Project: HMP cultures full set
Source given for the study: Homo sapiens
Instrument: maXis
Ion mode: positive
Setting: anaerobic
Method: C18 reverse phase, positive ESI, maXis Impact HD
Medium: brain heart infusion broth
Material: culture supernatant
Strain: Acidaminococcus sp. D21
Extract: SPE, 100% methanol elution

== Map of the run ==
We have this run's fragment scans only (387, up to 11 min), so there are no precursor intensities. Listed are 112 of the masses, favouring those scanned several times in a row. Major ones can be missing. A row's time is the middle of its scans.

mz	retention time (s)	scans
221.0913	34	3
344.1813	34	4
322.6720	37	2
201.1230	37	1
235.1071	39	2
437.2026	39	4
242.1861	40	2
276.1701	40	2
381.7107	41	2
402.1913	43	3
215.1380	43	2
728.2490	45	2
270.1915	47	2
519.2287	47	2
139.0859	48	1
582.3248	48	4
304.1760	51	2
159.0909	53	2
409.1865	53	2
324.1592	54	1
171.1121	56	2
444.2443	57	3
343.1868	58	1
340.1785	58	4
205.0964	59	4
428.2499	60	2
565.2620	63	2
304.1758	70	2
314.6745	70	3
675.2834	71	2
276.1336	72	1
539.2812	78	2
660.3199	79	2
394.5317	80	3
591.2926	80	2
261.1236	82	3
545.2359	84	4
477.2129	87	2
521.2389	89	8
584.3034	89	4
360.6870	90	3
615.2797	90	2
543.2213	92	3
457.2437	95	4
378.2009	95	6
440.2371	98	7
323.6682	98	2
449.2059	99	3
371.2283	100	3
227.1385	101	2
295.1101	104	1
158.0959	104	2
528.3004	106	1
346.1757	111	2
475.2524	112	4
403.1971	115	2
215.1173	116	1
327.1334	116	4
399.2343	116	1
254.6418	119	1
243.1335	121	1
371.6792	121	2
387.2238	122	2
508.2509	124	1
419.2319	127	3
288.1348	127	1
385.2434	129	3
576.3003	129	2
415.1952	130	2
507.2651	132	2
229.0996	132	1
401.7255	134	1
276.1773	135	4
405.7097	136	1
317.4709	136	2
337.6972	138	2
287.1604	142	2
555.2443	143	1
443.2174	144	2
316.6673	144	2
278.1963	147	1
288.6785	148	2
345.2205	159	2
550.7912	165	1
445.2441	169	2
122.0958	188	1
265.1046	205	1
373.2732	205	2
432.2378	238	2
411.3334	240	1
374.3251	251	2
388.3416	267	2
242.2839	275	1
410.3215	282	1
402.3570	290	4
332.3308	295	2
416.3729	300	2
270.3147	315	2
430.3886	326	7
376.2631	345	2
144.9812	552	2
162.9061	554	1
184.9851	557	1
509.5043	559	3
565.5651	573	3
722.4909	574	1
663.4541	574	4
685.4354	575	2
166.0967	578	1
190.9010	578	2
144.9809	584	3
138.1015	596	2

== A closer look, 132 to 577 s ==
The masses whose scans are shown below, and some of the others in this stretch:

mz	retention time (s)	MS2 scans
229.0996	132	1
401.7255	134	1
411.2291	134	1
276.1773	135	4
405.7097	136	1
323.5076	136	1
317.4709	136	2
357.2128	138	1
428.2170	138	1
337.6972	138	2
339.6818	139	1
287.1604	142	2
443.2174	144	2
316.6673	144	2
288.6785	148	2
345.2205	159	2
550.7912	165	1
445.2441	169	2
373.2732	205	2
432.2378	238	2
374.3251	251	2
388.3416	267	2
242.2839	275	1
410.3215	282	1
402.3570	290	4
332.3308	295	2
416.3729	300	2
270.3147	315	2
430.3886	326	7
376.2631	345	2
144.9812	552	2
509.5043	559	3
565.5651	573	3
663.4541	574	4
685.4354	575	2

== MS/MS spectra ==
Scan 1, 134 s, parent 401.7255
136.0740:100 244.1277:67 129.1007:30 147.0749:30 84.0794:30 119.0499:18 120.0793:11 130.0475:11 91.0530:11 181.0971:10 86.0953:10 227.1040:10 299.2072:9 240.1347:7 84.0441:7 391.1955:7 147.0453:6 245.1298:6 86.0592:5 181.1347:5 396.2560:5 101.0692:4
Low-mass fragments fit 147.0749 C5H11N2O3+, 86.0953 C5H12N+, 86.0592 C4H8NO+, 84.0794 C5H10N+, 84.0441 C4H6NO+.

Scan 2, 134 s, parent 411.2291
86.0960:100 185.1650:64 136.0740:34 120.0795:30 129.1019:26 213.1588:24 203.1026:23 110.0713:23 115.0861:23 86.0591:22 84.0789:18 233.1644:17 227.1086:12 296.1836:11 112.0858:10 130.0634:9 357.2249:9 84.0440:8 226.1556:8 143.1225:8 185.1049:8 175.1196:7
Low-mass fragments fit 115.0861 C5H11N2O+, 86.0960 C5H12N+, 86.0591 C4H8NO+, 84.0440 C4H6NO+.

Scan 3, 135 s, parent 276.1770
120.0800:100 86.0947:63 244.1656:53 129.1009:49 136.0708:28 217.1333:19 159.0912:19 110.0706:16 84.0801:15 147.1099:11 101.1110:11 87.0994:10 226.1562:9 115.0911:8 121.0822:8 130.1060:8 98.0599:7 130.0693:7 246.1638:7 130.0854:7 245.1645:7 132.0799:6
Low-mass fragments fit 132.0799 C9H10N+, 120.0800 C8H10N+, 84.0801 C5H10N+.

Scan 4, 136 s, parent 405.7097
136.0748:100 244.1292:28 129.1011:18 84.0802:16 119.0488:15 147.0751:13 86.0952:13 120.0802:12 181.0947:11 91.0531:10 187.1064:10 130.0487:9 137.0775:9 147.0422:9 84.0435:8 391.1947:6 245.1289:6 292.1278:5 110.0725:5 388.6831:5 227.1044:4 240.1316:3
Low-mass fragments fit 147.0751 C5H11N2O3+, 120.0802 C8H10N+, 86.0952 C5H12N+, 84.0802 C5H10N+.

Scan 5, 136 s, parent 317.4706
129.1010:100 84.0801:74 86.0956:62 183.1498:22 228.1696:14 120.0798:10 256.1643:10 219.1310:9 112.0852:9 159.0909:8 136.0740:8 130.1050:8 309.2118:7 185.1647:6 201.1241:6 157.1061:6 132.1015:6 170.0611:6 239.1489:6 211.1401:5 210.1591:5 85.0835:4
Low-mass fragments fit 86.0956 C5H12N+, 84.0801 C5H10N+.

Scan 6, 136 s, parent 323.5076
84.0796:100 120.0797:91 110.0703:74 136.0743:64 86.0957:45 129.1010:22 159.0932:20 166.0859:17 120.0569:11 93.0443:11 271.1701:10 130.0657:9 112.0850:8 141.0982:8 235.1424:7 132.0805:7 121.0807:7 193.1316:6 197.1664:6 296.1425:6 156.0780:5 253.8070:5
Low-mass fragments fit 93.0443 C5H5N2+, 86.0957 C5H12N+, 84.0796 C5H10N+.

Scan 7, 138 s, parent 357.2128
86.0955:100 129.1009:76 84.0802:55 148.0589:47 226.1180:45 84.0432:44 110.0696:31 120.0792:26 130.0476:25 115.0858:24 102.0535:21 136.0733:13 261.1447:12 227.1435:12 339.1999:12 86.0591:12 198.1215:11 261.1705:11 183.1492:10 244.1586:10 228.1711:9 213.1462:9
C16H29N4O5+; most likely C16H28N4O5 as [M+H]+. No structure assigned.
Peaks:
  339.1999: C16H27N4O4+ (loss of H2O)
  261.1447: C11H21N2O5+ (loss of C5H8N2)
  228.1711: C11H22N3O2+
  226.1180: C10H16N3O3+
  183.1492: C10H19N2O+
  129.1009: C6H13N2O+
  120.0792: C8H10N+
  115.0858: C5H11N2O+
  86.0955: C5H12N+
  86.0591: C4H8NO+
  84.0802: C5H10N+
  84.0432: C4H6NO+

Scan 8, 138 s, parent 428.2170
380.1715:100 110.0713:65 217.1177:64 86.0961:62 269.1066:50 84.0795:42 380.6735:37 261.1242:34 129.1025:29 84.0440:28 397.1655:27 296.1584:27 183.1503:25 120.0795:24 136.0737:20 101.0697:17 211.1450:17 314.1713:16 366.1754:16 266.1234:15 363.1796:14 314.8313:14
Low-mass fragments fit 129.1025 C6H13N2O+, 101.0697 C4H9N2O+, 86.0961 C5H12N+, 84.0795 C5H10N+, 84.0440 C4H6NO+.

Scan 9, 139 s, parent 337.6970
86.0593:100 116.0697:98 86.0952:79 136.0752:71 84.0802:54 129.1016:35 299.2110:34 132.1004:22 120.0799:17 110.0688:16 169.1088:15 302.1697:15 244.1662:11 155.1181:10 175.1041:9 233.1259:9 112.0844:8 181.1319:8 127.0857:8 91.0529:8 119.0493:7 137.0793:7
Low-mass fragments fit 116.0697 C5H10NO2+, 86.0952 C5H12N+, 86.0593 C4H8NO+, 84.0802 C5H10N+.

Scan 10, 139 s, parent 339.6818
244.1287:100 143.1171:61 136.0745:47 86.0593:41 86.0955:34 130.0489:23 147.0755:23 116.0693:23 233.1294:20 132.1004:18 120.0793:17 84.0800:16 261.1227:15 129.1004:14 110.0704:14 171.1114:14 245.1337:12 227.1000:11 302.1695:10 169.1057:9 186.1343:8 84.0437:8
Low-mass fragments fit 116.0693 C5H10NO2+, 86.0955 C5H12N+, 86.0593 C4H8NO+, 84.0800 C5H10N+, 84.0437 C4H6NO+.

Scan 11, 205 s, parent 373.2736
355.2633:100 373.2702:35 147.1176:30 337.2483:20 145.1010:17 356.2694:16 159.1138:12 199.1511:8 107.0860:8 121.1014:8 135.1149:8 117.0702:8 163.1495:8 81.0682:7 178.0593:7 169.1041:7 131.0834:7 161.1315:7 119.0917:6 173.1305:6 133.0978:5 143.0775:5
Composition C24H37O3+; not identified further. Class: Steroids and steroid derivatives.
Peaks:
  373.2702: C24H37O3+ (precursor)
  355.2633: C24H35O2+ (loss of H2O)
  161.1315: C12H17+
  147.1176: C11H15+
  145.1010: C11H13+
  121.1014: C9H13+
  117.0702: C9H9+
  107.0860: C8H11+

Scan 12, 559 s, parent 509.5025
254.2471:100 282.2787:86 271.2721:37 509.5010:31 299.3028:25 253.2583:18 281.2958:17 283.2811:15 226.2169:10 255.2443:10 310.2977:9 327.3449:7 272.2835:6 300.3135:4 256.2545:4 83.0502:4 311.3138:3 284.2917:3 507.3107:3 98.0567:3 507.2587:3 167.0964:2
C32H65N2O2+; most likely C32H64N2O2 as [M+H]+. No structure assigned.
Candidates for C32H64N2O2 [M+H]+, with the chance of each:
  N-[2-(tetradecanoylamino)ethyl]hexadecanamide, CCCCCCCCCCCCCCCC(=O)NCCNC(=O)CCCCCCCCCCCCC 0.50
  none of these 0.50
Peaks:
  509.5010: C32H65N2O2+ (precursor)
  299.3028: C18H39N2O+
  282.2787: C18H36NO+
  281.2958: C18H37N2+
  271.2721: C16H35N2O+
  255.2443: C15H31N2O+
  254.2471: C16H32NO+
  226.2169: C14H28NO+

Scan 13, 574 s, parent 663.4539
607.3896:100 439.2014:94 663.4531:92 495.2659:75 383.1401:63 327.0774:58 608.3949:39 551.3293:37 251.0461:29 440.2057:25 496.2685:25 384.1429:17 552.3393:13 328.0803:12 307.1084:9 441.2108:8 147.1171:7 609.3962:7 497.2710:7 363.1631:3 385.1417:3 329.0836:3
C42H63O4P, seen as [M+H]+. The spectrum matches Tris(2,4-di-tert-butylphenyl)phosphate, CC(C)(C)c1ccc(OP(=O)(Oc2ccc(C(C)(C)C)cc2C(C)(C)C)Oc2ccc(C(C)(C)C)cc2C(C)(C)C)c(C(C)(C)C)c1 (MSI level 2). Compound class: Organic phosphoric acids and derivatives.
Peaks:
  663.4531: C42H64O4P+ (precursor)
  607.3896: C38H56O4P+ (loss of C4H8)
  551.3293: C34H48O4P+
  495.2659: C30H40O4P+
  439.2014: C26H32O4P+
  383.1401: C22H24O4P+

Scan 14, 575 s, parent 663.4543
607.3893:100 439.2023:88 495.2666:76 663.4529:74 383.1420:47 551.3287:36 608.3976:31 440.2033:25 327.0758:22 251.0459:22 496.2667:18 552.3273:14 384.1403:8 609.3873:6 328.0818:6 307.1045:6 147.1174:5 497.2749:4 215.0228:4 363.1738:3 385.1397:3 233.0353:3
Tris(2,4-di-tert-butylphenyl)phosphate, C42H63O4P, [M+H]+, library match (level 2). SMILES CC(C)(C)c1ccc(OP(=O)(Oc2ccc(C(C)(C)C)cc2C(C)(C)C)Oc2ccc(C(C)(C)C)cc2C(C)(C)C)c(C(C)(C)C)c1. Compound class: Organic acids and derivatives / Organic phosphoric acids and derivatives.
Peaks:
  663.4529: C42H64O4P+ (precursor)
  608.3976: C38H57O4P+•
  607.3893: C38H56O4P+ (loss of C4H8)
  551.3287: C34H48O4P+
  495.2666: C30H40O4P+
  439.2023: C26H32O4P+
  383.1420: C22H24O4P+
  327.0758: C18H16O4P+

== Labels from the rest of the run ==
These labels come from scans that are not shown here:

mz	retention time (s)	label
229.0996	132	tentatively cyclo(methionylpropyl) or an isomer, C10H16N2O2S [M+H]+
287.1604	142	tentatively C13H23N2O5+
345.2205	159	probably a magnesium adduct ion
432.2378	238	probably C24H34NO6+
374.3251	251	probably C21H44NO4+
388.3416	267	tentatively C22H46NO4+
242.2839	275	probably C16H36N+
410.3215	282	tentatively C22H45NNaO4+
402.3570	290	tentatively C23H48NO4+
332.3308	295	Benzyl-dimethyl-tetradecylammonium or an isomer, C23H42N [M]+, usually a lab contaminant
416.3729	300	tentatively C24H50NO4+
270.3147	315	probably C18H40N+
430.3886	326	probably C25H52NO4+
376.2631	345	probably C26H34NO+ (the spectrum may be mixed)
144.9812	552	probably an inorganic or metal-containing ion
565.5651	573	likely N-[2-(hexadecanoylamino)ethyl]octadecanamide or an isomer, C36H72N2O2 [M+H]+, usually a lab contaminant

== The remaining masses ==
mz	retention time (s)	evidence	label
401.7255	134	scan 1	unlabelled
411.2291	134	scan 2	unlabelled
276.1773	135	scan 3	unlabelled
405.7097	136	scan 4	unlabelled
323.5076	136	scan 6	unlabelled
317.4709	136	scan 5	unlabelled
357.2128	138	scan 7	probably C16H28N4O5 [M+H]+
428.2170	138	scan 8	unlabelled
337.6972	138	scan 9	unlabelled
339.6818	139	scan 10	unlabelled
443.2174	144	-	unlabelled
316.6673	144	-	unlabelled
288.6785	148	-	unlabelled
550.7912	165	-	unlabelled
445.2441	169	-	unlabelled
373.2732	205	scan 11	C24H37O3+
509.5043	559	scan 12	probably C32H64N2O2 [M+H]+
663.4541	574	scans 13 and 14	putatively Tris(2,4-di-tert-butylphenyl)phosphate, C42H63O4P [M+H]+, usually a lab contaminant
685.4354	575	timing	probably [M+Na]+ of the molecule that gives 663.4541 (putatively Tris(2,4-di-tert-butylphenyl)phosphate), usually a lab contaminant

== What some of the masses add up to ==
- At 574 s, 2 masses probably come from one molecule, putatively Tris(2,4-di-tert-butylphenyl)phosphate (C42H63O4P), usually a lab contaminant: 663.4541 [M+H]+ and 685.4354 [M+Na]+.